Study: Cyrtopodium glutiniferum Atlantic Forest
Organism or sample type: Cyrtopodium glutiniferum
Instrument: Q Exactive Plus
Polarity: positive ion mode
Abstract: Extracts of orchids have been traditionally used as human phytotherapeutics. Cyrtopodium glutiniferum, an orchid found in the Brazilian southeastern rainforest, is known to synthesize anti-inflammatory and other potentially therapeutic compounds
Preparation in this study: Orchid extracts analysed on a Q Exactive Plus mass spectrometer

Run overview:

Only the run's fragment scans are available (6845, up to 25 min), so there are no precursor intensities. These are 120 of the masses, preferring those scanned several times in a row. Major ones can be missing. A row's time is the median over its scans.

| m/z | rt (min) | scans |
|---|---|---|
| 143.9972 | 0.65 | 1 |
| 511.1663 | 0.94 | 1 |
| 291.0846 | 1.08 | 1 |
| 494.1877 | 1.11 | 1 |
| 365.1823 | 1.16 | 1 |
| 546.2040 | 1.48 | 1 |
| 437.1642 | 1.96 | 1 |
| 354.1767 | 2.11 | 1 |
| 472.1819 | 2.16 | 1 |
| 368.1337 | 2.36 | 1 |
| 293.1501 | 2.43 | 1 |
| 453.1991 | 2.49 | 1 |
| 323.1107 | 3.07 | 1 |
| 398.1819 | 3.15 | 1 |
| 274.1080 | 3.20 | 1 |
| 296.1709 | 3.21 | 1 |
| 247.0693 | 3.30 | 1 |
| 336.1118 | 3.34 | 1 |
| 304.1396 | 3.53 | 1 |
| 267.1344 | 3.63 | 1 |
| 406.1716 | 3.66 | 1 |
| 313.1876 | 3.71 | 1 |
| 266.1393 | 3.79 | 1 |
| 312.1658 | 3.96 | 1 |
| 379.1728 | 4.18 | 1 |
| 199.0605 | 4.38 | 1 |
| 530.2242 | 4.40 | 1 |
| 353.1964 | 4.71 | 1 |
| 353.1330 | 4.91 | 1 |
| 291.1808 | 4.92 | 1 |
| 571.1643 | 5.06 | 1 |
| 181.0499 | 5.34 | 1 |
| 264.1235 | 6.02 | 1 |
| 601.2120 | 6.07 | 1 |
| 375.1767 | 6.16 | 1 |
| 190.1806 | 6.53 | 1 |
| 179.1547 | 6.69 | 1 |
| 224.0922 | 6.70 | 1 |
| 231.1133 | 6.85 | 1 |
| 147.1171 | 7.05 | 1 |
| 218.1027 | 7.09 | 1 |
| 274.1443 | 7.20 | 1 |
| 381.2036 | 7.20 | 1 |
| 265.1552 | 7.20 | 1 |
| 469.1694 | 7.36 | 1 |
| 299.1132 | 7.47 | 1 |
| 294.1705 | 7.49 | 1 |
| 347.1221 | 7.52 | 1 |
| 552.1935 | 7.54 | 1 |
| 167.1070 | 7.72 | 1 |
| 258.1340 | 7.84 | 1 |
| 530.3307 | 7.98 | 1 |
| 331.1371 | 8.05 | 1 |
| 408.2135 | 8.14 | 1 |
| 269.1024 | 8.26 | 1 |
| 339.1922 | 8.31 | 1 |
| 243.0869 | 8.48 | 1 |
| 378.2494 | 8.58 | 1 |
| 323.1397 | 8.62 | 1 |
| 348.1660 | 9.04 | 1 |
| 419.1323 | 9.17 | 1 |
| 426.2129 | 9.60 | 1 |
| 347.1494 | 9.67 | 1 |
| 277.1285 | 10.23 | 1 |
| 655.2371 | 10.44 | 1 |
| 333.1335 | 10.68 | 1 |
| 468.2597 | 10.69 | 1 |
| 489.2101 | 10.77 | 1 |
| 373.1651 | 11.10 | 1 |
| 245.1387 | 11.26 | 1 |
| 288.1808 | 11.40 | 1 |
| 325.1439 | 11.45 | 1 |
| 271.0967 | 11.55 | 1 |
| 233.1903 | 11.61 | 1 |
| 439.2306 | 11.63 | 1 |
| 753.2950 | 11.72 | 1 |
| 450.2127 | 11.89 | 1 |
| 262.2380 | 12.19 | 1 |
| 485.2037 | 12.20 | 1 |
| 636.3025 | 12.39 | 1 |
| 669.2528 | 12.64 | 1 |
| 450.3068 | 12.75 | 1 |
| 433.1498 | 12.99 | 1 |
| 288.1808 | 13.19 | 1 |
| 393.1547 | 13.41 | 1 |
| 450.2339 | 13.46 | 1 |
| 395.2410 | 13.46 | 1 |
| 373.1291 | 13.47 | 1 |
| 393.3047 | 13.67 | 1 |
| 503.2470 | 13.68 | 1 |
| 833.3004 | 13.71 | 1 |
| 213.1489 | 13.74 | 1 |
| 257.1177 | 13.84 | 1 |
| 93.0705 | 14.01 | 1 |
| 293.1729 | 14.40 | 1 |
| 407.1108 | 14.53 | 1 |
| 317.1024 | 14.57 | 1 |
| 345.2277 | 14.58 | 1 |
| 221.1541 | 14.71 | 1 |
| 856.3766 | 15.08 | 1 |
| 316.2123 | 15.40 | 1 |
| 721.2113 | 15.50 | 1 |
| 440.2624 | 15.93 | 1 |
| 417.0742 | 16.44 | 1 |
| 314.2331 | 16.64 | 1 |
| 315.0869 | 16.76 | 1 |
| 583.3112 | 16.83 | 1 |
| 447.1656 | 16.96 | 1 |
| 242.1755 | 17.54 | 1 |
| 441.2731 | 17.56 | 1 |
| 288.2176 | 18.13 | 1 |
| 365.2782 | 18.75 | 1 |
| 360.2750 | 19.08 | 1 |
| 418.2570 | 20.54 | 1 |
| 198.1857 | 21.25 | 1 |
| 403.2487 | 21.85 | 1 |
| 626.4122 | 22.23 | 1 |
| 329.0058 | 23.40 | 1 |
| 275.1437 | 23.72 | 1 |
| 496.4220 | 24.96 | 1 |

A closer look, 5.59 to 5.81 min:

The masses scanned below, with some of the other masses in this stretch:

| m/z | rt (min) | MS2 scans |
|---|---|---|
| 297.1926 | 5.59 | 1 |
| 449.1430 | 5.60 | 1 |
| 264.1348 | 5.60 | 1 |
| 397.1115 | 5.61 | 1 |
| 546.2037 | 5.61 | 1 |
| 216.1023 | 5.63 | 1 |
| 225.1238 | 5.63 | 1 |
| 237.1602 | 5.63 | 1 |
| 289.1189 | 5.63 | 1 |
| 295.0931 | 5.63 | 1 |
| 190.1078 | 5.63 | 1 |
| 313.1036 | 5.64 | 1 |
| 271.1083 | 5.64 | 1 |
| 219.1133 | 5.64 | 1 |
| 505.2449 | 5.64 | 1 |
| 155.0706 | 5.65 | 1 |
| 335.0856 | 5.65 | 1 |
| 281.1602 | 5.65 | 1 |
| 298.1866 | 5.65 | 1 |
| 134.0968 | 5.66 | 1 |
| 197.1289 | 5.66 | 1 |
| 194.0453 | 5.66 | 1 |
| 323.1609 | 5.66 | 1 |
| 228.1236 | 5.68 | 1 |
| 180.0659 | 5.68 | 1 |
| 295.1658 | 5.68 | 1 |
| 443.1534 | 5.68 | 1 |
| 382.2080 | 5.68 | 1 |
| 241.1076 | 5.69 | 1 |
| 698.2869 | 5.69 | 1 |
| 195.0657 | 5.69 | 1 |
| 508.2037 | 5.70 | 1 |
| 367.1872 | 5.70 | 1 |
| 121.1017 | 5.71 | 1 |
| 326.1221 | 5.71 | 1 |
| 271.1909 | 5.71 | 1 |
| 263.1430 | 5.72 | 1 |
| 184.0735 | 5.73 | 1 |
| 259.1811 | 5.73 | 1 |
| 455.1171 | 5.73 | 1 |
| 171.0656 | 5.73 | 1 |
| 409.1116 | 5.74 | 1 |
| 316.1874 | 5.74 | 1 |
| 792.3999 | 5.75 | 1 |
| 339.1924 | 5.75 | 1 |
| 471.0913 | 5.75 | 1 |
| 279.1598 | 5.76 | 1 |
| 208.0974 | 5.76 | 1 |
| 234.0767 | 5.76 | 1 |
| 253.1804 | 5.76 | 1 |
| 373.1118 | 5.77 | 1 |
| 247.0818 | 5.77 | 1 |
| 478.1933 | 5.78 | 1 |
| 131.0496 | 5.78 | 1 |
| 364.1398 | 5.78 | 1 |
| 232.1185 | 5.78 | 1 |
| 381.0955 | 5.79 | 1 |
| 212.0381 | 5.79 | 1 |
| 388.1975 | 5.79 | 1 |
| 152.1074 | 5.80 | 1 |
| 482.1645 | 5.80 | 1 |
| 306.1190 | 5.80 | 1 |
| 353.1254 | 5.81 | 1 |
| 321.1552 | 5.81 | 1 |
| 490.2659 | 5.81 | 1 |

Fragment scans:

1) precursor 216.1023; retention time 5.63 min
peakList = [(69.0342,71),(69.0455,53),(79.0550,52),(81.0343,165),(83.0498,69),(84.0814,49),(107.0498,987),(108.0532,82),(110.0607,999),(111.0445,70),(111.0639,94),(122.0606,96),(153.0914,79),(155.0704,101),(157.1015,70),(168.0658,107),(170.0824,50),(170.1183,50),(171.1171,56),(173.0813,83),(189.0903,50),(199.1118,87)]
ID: C13H14NO2+; most likely C13H13NO2 as [M+H]+. No structure assigned.
Peak formulas, by exact mass: 157.1015: C12H13+ loss of CHNO2; 122.0606: C7H8NO+ loss of C6H6O; 111.0445: C6H7O2+; 110.0607: C6H8NO+; 107.0498: C7H7O+; 84.0814: C5H10N+; 83.0498: C5H7O+; 81.0343: C5H5O+; 79.0550: C6H7+; 69.0342: C4H5O+

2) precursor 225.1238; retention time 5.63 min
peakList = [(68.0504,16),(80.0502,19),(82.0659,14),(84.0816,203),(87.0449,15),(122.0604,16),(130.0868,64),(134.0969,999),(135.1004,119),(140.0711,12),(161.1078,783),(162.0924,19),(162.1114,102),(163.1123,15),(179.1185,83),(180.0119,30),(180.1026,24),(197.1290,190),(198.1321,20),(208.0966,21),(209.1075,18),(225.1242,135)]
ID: C11H17N2O3+; most likely C11H16N2O3 as [M+H]+. No structure assigned. Class: Carboxylic acids and derivatives.
Peak formulas, by exact mass: 225.1242: C11H17N2O3+ precursor; 197.1290: C10H17N2O2+ loss of CO; 179.1185: C10H15N2O+ loss of CH2O2; 161.1078: C10H13N2+ loss of CH2O2 + H2O; 134.0969: C9H12N+ loss of C2H5NO3; 130.0868: C6H12NO2+ loss of C5H5NO; 84.0816: C5H10N+

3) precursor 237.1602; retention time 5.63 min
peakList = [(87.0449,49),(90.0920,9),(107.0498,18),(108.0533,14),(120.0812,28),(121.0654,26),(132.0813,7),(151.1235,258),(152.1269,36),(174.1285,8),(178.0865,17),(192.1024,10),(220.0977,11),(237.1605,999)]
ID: Composition C13H21N2O2+; not identified further.
Peak formulas, by exact mass: 237.1605: C13H21N2O2+ precursor; 178.0865: C10H12NO2+ loss of C3H9N; 151.1235: C9H15N2+ loss of C4H6O2; 121.0654: C8H9O+; 120.0812: C8H10N+; 107.0498: C7H7O+; 87.0449: C4H7O2+

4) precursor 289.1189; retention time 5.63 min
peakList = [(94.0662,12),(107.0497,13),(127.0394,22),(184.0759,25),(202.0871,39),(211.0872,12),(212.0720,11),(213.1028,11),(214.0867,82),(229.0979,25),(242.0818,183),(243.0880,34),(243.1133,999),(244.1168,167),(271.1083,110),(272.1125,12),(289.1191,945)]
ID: C15H17N2O4+; most likely C15H16N2O4 as [M+H]+. No structure assigned.
Peak formulas, by exact mass: 289.1191: C15H17N2O4+ precursor; 271.1083: C15H15N2O3+ loss of H2O; 243.1133: C14H15N2O2+ loss of CH2O2; 242.0818: C14H12NO3+ loss of CH5NO; 214.0867: C13H12NO2+ loss of C2H5NO2

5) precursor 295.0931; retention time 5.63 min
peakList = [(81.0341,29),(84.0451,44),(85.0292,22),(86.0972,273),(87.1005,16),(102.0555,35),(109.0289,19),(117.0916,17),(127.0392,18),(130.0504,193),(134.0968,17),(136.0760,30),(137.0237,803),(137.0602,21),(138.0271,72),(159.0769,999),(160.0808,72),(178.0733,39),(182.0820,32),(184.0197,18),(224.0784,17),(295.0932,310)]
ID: Ion formula probably C13H15N2O6+.
Peak formulas, by exact mass: 295.0932: C13H15N2O6+ precursor; 159.0769: C6H11N2O3+; 137.0237: C7H5O3+; 130.0504: C5H8NO3+; 84.0451: C4H6NO+

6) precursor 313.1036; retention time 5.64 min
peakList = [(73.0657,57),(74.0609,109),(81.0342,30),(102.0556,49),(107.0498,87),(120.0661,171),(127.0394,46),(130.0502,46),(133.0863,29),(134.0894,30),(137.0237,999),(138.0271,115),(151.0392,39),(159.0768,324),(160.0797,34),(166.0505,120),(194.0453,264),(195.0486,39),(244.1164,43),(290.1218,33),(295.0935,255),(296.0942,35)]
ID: Tentatively CC(O)C(NC(=O)CNC(=O)c1cccc(O)c1O)C(=O)O or a related isomer (C13H16N2O7, [M+H]+). Class: Carboxylic acids and derivatives.
Possible structures for C13H16N2O7 [M+H]+ (probability): CC(O)C(NC(=O)CNC(=O)c1cccc(O)c1O)C(=O)O, p=46%; something else, p=54%
Peak formulas, by exact mass: 295.0935: C13H15N2O6+ loss of H2O; 194.0453: C9H8NO4+; 166.0505: C8H8NO3+; 159.0768: C6H11N2O3+; 137.0237: C7H5O3+; 130.0502: C5H8NO3+; 127.0394: C6H7O3+; 120.0661: C4H10NO3+; 107.0498: C7H7O+; 102.0556: C4H8NO2+; 74.0609: C3H8NO+; 73.0657: C4H9O+

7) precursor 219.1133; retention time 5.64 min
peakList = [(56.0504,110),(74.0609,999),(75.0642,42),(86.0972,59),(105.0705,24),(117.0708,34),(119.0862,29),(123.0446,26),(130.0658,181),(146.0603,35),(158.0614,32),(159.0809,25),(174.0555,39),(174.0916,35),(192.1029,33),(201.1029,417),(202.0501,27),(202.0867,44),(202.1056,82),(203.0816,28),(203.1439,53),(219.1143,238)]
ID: C12H15N2O2+; most likely C12H14N2O2 as [M+H]+. No structure assigned.
Possible structures for C12H14N2O2 [M+H]+ (probability): 2-(2-hydroxyethylamino)-1-(1H-indol-3-yl)ethanone, O=C(CNCCO)c1c[nH]c2ccccc12, p=37%; something else, p=63%
Peak formulas, by exact mass: 219.1143: C12H15N2O2+ precursor; 202.0867: C12H12NO2+ loss of NH3; 201.1029: C12H13N2O+ loss of H2O; 130.0658: C9H8N+ loss of C3H7NO2; 74.0609: C3H8NO+; 56.0504: C3H6N+

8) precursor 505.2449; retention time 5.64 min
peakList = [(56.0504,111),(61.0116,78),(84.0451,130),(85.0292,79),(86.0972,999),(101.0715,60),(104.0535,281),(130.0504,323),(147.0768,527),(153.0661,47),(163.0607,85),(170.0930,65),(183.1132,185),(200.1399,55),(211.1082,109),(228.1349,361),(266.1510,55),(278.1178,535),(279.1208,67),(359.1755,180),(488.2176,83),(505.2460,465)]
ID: C20H37N6O7S+; most likely C20H36N6O7S as [M+H]+. No structure assigned. Class: Polypeptides.
Possible structures for C20H36N6O7S [M+H]+ (probability): CSCCC(NC(=O)C(CC(N)=O)NC(=O)C(N)CC(C)C)C(=O)NC(CCC(N)=O)C(=O)O (in silico), p=16%; something else, p=84%
Peak formulas, by exact mass: 505.2460: C20H37N6O7S+ precursor; 359.1755: C15H27N4O4S+; 278.1178: C10H20N3O4S+; 266.1510: C13H20N3O3+; 228.1349: C10H18N3O3+; 211.1082: C10H15N2O3+; 200.1399: C9H18N3O2+; 183.1132: C9H15N2O2+; 170.0930: C7H12N3O2+; 163.0607: C6H11O5+; 153.0661: C7H9N2O2+; 147.0768: C5H11N2O3+; 130.0504: C5H8NO3+; 104.0535: C4H10NS+; 101.0715: C4H9N2O+; 86.0972: C5H12N+; 85.0292: C4H5O2+; 84.0451: C4H6NO+; 61.0116: C2H5S+; 56.0504: C3H6N+

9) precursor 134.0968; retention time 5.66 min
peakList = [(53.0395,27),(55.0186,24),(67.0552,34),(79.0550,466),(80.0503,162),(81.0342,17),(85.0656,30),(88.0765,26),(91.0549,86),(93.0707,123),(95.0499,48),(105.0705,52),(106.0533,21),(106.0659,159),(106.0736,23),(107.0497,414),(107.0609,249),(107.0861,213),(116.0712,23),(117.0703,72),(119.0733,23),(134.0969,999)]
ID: Composition C9H12N+; not identified further. May be an in-source fragment.
Peak formulas, by exact mass: 134.0969: C9H12N+ precursor; 117.0703: C9H9+ loss of NH3; 107.0861: C8H11+ loss of HCN; 106.0659: C7H8N+ loss of C2H4; 105.0705: C8H9+ loss of CH3N; 93.0707: C7H9+ loss of C2H3N; 91.0549: C7H7+ loss of C2H5N; 80.0503: C5H6N+ loss of C4H6; 79.0550: C6H7+ loss of C3H5N; 67.0552: C5H7+ loss of C4H5N; 53.0395: C4H5+ loss of C5H7N

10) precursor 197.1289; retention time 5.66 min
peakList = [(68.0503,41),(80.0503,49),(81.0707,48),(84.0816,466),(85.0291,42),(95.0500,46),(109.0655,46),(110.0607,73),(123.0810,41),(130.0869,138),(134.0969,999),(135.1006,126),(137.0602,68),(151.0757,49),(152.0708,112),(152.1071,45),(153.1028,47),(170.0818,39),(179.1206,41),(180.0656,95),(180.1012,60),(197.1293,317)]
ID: Composition C10H17N2O2+; not identified further. Class: Carboxylic acids and derivatives.
Peak formulas, by exact mass: 197.1293: C10H17N2O2+ precursor; 153.1028: C8H13N2O+ loss of C2H4O; 152.1071: C9H14NO+ loss of CH3NO; 152.0708: C8H10NO2+ loss of C2H7N; 151.0757: C9H11O2+ loss of CH6N2; 137.0602: C8H9O2+ loss of C2H8N2; 134.0969: C9H12N+ loss of CH5NO2; 130.0869: C6H12NO2+ loss of C4H5N; 123.0810: C8H11O+ loss of C2H6N2O; 110.0607: C6H8NO+ loss of C4H9NO; 109.0655: C7H9O+ loss of C3H8N2O; 95.0500: C6H7O+; 85.0291: C4H5O2+; 84.0816: C5H10N+; 81.0707: C6H9+; 80.0503: C5H6N+; 68.0503: C4H6N+

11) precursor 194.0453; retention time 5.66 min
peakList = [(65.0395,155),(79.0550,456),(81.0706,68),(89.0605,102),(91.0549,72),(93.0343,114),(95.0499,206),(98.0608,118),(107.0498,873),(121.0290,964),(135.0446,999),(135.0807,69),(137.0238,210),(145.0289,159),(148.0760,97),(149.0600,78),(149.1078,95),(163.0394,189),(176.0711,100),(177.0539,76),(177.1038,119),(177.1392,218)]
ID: Composition C9H8NO4+; not identified further.
Peak formulas, by exact mass: 137.0238: C7H5O3+ loss of C2H3NO; 135.0446: C8H7O2+ loss of CHNO2; 121.0290: C7H5O2+ loss of C2H3NO2; 107.0498: C7H7O+ loss of C2HNO3; 95.0499: C6H7O+ loss of C3HNO3; 93.0343: C6H5O+; 91.0549: C7H7+; 79.0550: C6H7+; 65.0395: C5H5+

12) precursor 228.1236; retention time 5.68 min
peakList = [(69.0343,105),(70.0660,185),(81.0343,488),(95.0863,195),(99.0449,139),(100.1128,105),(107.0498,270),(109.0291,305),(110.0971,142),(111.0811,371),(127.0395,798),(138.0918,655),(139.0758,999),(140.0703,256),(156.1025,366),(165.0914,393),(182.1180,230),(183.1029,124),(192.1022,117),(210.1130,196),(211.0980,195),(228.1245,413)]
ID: Composition C11H18NO4+; not identified further.
Peak formulas, by exact mass: 228.1245: C11H18NO4+ precursor; 211.0980: C11H15O4+ loss of NH3; 210.1130: C11H16NO3+ loss of H2O; 192.1022: C11H14NO2+ loss of 2 H2O; 183.1029: C10H15O3+ loss of CH3NO; 182.1180: C10H16NO2+ loss of CH2O2; 165.0914: C10H13O2+ loss of CH5NO2; 156.1025: C8H14NO2+ loss of C3H4O2; 139.0758: C8H11O2+ loss of C3H7NO2; 138.0918: C8H12NO+ loss of C3H6O3; 127.0395: C6H7O3+; 111.0811: C7H11O+; 110.0971: C7H12N+; 109.0291: C6H5O2+; 107.0498: C7H7O+; 100.1128: C6H14N+; 99.0449: C5H7O2+; 95.0863: C7H11+; 81.0343: C5H5O+; 70.0660: C4H8N+; 69.0343: C4H5O+

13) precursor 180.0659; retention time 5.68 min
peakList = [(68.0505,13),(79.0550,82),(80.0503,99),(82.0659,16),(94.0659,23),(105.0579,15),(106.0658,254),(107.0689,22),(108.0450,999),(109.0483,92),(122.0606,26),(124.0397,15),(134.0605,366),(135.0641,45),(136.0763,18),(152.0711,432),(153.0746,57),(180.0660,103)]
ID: Composition C9H10NO3+; not identified further.
Possible structures (probability): 2-[2-formyl-5-(hydroxymethyl)pyrrol-1-yl]propanoic acid, CC(C(=O)O)n1c(C=O)ccc1CO as [M+H-H2O]+ (in silico), p=17%; CC1C(=O)OCc2ccc(C=O)n21 as [M+H]+, p=4%; something else, p=79%
Peak formulas, by exact mass: 180.0660: C9H10NO3+ precursor; 152.0711: C8H10NO2+ loss of CO; 134.0605: C8H8NO+ loss of CH2O2; 108.0450: C6H6NO+ loss of C3H4O2; 106.0658: C7H8N+ loss of C2H2O3; 80.0503: C5H6N+; 79.0550: C6H7+

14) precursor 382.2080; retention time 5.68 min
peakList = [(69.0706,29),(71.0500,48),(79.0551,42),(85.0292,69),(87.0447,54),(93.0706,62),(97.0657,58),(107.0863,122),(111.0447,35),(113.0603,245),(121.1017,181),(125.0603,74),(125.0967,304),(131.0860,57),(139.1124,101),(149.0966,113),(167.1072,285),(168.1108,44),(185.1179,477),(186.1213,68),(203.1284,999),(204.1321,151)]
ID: C16H32NO9+; most likely C16H28O9 as [M+NH4]+. No structure assigned.
Peak formulas, by exact mass: 203.1284: C10H19O4+; 185.1179: C10H17O3+; 167.1072: C10H15O2+; 149.0966: C10H13O+; 139.1124: C9H15O+; 131.0860: C10H11+; 125.0967: C8H13O+; 125.0603: C7H9O2+; 121.1017: C9H13+; 113.0603: C6H9O2+; 107.0863: C8H11+; 97.0657: C6H9O+; 93.0706: C7H9+; 87.0447: C4H7O2+; 85.0292: C4H5O2+; 79.0551: C6H7+; 71.0500: C4H7O+

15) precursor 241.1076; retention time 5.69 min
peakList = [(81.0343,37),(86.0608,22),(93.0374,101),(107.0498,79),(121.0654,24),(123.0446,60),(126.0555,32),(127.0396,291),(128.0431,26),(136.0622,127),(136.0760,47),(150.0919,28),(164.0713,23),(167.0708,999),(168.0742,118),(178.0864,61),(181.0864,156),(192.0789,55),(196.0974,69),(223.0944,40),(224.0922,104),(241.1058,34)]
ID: C12H17O5+; most likely C12H16O5 as [M+H]+. No structure assigned.
Peak formulas, by exact mass: 241.1058: C12H17O5+ precursor; 181.0864: C10H13O3+ loss of C2H4O2; 167.0708: C9H11O3+ loss of C3H6O2; 127.0396: C6H7O3+; 123.0446: C7H7O2+; 107.0498: C7H7O+

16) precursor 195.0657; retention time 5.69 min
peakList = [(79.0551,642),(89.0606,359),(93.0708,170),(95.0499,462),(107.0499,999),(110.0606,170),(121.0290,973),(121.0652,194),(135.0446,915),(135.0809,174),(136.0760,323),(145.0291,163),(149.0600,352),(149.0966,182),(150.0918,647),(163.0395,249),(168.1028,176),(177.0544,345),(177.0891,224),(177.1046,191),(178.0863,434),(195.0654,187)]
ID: C10H11O4+; most likely C10H10O4 as [M+H]+. No structure assigned.
Peak formulas, by exact mass: 195.0654: C10H11O4+ precursor; 163.0395: C9H7O3+ loss of CH4O; 149.0600: C9H9O2+ loss of CH2O2; 145.0291: C9H5O2+; 135.0446: C8H7O2+ loss of C2H4O2; 121.0652: C8H9O+ loss of C2H2O3; 121.0290: C7H5O2+ loss of C3H6O2; 107.0499: C7H7O+ loss of C3H4O3; 95.0499: C6H7O+; 93.0708: C7H9+; 79.0551: C6H7+

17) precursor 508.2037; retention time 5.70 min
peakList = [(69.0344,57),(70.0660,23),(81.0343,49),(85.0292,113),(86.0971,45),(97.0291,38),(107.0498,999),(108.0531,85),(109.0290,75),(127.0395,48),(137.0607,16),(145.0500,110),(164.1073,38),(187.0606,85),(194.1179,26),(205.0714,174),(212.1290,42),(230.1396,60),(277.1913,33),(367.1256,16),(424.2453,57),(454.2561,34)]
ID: C21H34NO13+; most likely C21H30O13 as [M+NH4]+. No structure assigned.
Peak formulas, by exact mass: 230.1396: C11H20NO4+; 212.1290: C11H18NO3+; 205.0714: C8H13O6+; 187.0606: C8H11O5+; 145.0500: C6H9O4+; 127.0395: C6H7O3+; 109.0290: C6H5O2+; 107.0498: C7H7O+; 85.0292: C4H5O2+; 81.0343: C5H5O+; 69.0344: C4H5O+

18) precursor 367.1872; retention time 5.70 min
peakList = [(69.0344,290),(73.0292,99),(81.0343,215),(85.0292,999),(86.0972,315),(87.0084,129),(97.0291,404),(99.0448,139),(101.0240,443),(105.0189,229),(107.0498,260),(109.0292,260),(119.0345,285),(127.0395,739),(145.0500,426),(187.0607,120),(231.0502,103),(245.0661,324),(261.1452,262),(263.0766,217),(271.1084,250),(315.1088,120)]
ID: C18H27N2O6+; most likely C18H26N2O6 as [M+H]+. No structure assigned. Class: Carboxylic acids and derivatives.
Peak formulas, by exact mass: 271.1084: C15H15N2O3+; 261.1452: C11H21N2O5+; 187.0607: C8H11O5+; 145.0500: C6H9O4+; 127.0395: C6H7O3+; 119.0345: C4H7O4+; 109.0292: C6H5O2+; 107.0498: C7H7O+; 105.0189: C3H5O4+; 101.0240: C4H5O3+; 99.0448: C5H7O2+; 97.0291: C5H5O2+; 87.0084: C3H3O3+; 86.0972: C5H12N+; 85.0292: C4H5O2+; 81.0343: C5H5O+; 73.0292: C3H5O2+; 69.0344: C4H5O+

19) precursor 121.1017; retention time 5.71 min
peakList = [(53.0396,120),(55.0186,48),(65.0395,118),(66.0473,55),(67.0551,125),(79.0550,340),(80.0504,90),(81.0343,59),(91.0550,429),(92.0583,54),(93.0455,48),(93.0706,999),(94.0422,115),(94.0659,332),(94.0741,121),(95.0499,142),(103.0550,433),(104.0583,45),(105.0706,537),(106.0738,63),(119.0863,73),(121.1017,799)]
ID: Composition C9H13+; not identified further.
Peak formulas, by exact mass: 121.1017: C9H13+ precursor; 105.0706: C8H9+ loss of CH4; 93.0706: C7H9+ loss of C2H4; 91.0550: C7H7+ loss of C2H6; 79.0550: C6H7+ loss of C3H6; 67.0551: C5H7+ loss of C4H6; 65.0395: C5H5+ loss of C4H8; 53.0396: C4H5+ loss of C5H8

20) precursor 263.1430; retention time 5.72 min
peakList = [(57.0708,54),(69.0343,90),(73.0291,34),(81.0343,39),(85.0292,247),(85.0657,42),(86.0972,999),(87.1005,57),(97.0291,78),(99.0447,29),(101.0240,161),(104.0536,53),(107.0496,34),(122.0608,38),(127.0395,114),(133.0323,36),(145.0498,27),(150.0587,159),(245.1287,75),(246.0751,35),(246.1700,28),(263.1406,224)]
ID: C11H23N2O3S+; most likely C11H22N2O3S as [M+H]+. No structure assigned. Class: Carboxylic acids and derivatives. This scan alone may not settle the call.
Peak formulas, by exact mass: 150.0587: C5H12NO2S+; 127.0395: C6H7O3+; 104.0536: C4H10NS+; 101.0240: C4H5O3+; 97.0291: C5H5O2+; 86.0972: C5H12N+; 85.0657: C5H9O+; 85.0292: C4H5O2+; 69.0343: C4H5O+; 57.0708: C4H9+

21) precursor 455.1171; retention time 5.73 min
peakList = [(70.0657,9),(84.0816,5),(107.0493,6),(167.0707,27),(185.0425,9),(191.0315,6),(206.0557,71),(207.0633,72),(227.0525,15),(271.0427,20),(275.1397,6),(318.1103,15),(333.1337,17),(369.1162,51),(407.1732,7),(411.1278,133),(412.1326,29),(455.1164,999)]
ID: C18H24NaO12+; most likely C18H24O12 as [M+Na]+. No structure assigned.
Possible structures for C18H24O12 [M+Na]+ (probability): COc1cc(CO)cc(OC)c1OC1OC(COC(=O)CC(=O)O)C(O)C(O)C1O (in silico), p=19%; something else, p=81%
Peak formulas, by exact mass: 455.1164: C18H24NaO12+ precursor; 411.1278: C17H24NaO10+ loss of CO2; 207.0633: C9H12NaO4+; 206.0557: C9H11NaO4+•; 185.0425: C6H10NaO5+; 167.0707: C9H11O3+; 107.0493: C7H7O+

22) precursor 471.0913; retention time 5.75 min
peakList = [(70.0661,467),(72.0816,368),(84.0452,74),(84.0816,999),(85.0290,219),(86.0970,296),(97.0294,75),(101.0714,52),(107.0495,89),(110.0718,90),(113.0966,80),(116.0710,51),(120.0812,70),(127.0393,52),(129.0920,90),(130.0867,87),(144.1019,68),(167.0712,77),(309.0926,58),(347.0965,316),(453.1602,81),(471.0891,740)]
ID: Comes out with scan 21, and together they fit one molecule, C18H24O12, as [M+Na]+ there and [M+K]+ here. Without that clue: Low-mass fragments fit 167.0712 C9H11O3+, 130.0867 C6H12NO2+, 129.0920 C7H13O2+, 127.0393 C6H7O3+, 120.0812 C8H10N+, 116.0710 C5H10NO2+, 113.0966 C7H13O+, 110.0718 C5H8N3+, 107.0495 C7H7O+, 101.0714 C4H9N2O+, 97.0294 C5H5O2+, 86.0970 C5H12N+, 85.0290 C4H5O2+, 84.0816 C5H10N+, 84.0452 C4H6NO+, 72.0816 C4H10N+. Often a marker: 86.0970 (leucine or isoleucine immonium), 84.0816 (lysine or pipecolate immonium); isomers are possible.

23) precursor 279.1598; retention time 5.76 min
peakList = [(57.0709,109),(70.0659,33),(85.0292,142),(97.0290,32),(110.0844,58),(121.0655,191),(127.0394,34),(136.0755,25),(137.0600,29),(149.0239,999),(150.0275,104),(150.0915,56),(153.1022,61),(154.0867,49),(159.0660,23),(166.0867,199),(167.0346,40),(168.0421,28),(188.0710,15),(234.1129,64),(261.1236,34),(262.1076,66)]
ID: Composition C16H23O4+; not identified further. Class: Benzene and substituted derivatives.
Possible structures for C16H22O4 [M+H]+ (probability): Octyl hydrogen phthalate, CCCCCCCCOC(=O)c1ccccc1C(=O)O, p=21%; Diisobutyl phthalate, CC(C)COC(=O)c1ccccc1C(=O)OCC(C)C, p=9%; Dibutyl phthalate, CCCCOC(=O)c1ccccc1C(=O)OCCCC, p=7%; Butyl isobutyl phthalate, CCCCOC(=O)c1ccccc1C(=O)OCC(C)C, p=5%; something else, p=58%
Peak formulas, by exact mass: 149.0239: C8H5O3+; 121.0655: C8H9O+; 85.0292: C4H5O2+; 57.0709: C4H9+

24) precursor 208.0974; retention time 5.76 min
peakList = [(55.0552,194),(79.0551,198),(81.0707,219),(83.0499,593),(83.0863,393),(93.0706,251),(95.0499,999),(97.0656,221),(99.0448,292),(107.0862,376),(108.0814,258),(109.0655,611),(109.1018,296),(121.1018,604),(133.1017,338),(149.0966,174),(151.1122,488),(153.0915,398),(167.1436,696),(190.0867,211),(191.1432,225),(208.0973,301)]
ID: Composition C11H14NO3+; not identified further.
Peak formulas, by exact mass: 208.0973: C11H14NO3+ precursor; 190.0867: C11H12NO2+ loss of H2O; 153.0915: C9H13O2+ loss of C2HNO; 149.0966: C10H13O+ loss of CHNO2; 133.1017: C10H13+ loss of CHNO3; 121.1018: C9H13+ loss of C2HNO3; 109.1018: C8H13+ loss of C3HNO3; 109.0655: C7H9O+ loss of C4H5NO2; 108.0814: C7H10N+; 107.0862: C8H11+; 99.0448: C5H7O2+; 97.0656: C6H9O+; 95.0499: C6H7O+; 93.0706: C7H9+; 83.0863: C6H11+; 83.0499: C5H7O+; 81.0707: C6H9+; 79.0551: C6H7+; 55.0552: C4H7+

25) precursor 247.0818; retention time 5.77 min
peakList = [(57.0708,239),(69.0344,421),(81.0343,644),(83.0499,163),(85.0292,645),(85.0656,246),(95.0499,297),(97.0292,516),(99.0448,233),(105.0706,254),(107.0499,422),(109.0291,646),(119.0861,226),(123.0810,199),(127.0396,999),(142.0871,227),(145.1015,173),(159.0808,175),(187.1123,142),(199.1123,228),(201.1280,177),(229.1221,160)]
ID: Composition C10H15O7+; not identified further.
Peak formulas, by exact mass: 127.0396: C6H7O3+; 123.0810: C8H11O+; 109.0291: C6H5O2+; 107.0499: C7H7O+; 105.0706: C8H9+; 99.0448: C5H7O2+; 97.0292: C5H5O2+; 95.0499: C6H7O+; 85.0656: C5H9O+; 85.0292: C4H5O2+; 83.0499: C5H7O+; 81.0343: C5H5O+; 69.0344: C4H5O+; 57.0708: C4H9+

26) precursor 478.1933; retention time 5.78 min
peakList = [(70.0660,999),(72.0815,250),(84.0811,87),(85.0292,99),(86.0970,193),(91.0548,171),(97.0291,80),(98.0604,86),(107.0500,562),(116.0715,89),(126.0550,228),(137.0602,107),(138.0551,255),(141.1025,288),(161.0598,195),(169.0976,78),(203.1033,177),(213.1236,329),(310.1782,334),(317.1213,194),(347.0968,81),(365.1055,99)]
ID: Low-mass fragments fit 169.0976 C8H13N2O2+, 141.1025 C7H13N2O+, 116.0715 C5H10NO2+, 107.0500 C7H7O+, 98.0604 C5H8NO+, 97.0291 C5H5O2+, 91.0548 C7H7+, 86.0970 C5H12N+, 85.0292 C4H5O2+, 84.0811 C5H10N+, 72.0815 C4H10N+, 70.0660 C4H8N+. Often a marker: 91.0548 (benzyl or tropylium), 86.0970 (leucine or isoleucine immonium), 70.0660 (proline immonium); isomers are possible.

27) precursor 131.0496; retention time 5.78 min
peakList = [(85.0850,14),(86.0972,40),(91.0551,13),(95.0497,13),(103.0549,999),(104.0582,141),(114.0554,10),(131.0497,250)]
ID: Composition C9H7O+; not identified further.
Peak formulas, by exact mass: 131.0497: C9H7O+ precursor; 103.0549: C8H7+ loss of CO

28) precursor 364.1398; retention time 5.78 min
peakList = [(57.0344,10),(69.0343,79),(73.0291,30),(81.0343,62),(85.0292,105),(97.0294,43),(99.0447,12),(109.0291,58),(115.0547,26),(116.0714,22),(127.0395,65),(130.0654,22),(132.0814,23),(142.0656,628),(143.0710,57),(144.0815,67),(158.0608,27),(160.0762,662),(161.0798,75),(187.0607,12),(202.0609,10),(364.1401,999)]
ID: Composition C18H22NO7+; not identified further. Class: Quinolines and derivatives.
Peak formulas, by exact mass: 364.1401: C18H22NO7+ precursor; 160.0762: C10H10NO+; 158.0608: C10H8NO+; 144.0815: C10H10N+; 142.0656: C10H8N+; 127.0395: C6H7O3+; 109.0291: C6H5O2+; 97.0294: C5H5O2+; 85.0292: C4H5O2+; 81.0343: C5H5O+; 73.0291: C3H5O2+; 69.0343: C4H5O+

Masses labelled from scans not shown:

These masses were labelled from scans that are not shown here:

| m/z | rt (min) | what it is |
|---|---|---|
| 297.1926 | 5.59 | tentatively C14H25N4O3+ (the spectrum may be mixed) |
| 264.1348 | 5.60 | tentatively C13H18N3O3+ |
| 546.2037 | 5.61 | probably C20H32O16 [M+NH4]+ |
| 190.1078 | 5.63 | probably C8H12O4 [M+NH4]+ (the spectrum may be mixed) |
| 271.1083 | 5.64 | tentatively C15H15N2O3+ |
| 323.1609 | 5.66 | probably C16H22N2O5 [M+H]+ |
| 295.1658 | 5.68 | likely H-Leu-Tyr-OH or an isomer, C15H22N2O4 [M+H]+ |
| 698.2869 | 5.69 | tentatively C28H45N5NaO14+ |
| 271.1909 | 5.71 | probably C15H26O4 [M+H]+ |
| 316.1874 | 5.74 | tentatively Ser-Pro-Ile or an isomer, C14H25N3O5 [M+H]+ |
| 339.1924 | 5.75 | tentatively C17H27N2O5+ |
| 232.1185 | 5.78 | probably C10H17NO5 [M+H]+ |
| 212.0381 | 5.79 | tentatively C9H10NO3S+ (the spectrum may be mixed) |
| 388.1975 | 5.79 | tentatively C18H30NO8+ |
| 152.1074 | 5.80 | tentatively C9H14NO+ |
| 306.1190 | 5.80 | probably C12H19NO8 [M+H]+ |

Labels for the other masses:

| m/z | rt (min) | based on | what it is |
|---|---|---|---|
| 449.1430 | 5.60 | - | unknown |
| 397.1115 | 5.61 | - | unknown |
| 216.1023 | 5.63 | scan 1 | probably C13H13NO2 [M+H]+ |
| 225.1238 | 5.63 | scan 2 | probably C11H16N2O3 [M+H]+ |
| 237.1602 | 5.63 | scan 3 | C13H21N2O2+ |
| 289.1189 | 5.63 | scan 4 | probably C15H16N2O4 [M+H]+ |
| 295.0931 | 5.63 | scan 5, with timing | probably [M+H-H2O]+ of the molecule that gives 313.1036 (tentatively CC(O)C(NC(=O)CNC(=O)c1cccc(O)c1O)C(=O)O or an isomer) |
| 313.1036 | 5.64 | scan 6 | tentatively CC(O)C(NC(=O)CNC(=O)c1cccc(O)c1O)C(=O)O or an isomer, C13H16N2O7 [M+H]+ |
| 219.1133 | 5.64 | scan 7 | probably C12H14N2O2 [M+H]+ |
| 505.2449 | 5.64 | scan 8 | probably C20H36N6O7S [M+H]+ |
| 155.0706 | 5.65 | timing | probably [M+H-H2O]+ of the molecule that gives 190.1078 (C8H12O4) |
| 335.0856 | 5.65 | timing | probably [M+Na]+ of the molecule that gives 313.1036 (tentatively CC(O)C(NC(=O)CNC(=O)c1cccc(O)c1O)C(=O)O or an isomer) |
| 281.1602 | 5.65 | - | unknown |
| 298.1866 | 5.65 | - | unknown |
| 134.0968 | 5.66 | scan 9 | C9H12N+ |
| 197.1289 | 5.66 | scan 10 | C10H17N2O2+ |
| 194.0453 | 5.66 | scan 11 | C9H8NO4+ |
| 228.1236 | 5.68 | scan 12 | C11H18NO4+ |
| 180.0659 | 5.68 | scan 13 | C9H10NO3+ |
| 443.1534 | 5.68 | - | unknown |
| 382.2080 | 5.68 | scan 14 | probably C16H28O9 [M+NH4]+ |
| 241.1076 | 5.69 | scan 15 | probably C12H16O5 [M+H]+ |
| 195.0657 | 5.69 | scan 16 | probably C10H10O4 [M+H]+ |
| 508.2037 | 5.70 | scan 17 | probably C21H30O13 [M+NH4]+ |
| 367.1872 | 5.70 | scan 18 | probably C18H26N2O6 [M+H]+ |
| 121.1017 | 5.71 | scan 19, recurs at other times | C9H13+ (perhaps background, or a peak's tail) |
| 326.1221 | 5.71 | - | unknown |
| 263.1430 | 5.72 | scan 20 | probably C11H22N2O3S [M+H]+ |
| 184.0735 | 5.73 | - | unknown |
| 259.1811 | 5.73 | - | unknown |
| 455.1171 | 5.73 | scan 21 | probably C18H24O12 [M+Na]+ |
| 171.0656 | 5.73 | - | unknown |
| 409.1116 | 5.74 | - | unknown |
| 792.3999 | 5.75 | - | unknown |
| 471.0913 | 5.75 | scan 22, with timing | probably [M+K]+ of the molecule that gives 455.1171 (C18H24O12) |
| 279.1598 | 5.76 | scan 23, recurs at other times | C16H23O4+ (perhaps background, or a peak's tail) |
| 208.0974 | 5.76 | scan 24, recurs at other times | C11H14NO3+ (perhaps background, or a peak's tail) |
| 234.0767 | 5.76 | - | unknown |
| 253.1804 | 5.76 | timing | probably [M+H-H2O]+ of the molecule that gives 271.1909 (C15H26O4) |
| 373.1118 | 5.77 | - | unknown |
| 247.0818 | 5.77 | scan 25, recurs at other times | C10H15O7+ (perhaps background, or a peak's tail) |
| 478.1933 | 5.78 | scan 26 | unknown |
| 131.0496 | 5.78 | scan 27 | C9H7O+ |
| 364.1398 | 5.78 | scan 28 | C18H22NO7+ |
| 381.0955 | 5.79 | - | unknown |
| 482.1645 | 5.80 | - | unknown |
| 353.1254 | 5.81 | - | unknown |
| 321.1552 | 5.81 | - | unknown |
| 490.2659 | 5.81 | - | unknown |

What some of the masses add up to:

- At 5.63 min, 2 masses probably come from one molecule, C8H12O4: 190.1078 [M+NH4]+ and 155.0706 [M+H-H2O]+.
- At 5.64 min, 3 masses probably come from one molecule, tentatively CC(O)C(NC(=O)CNC(=O)c1cccc(O)c1O)C(=O)O or an isomer (C13H16N2O7): 313.1036 [M+H]+, 335.0856 [M+Na]+ and 295.0931 [M+H-H2O]+.
- At 5.71 min, 2 masses probably come from one molecule, C15H26O4: 271.1909 [M+H]+ and 253.1804 [M+H-H2O]+.
- At 5.73 min, 2 masses probably come from one molecule, C18H24O12: 455.1171 [M+Na]+ and 471.0913 [M+K]+.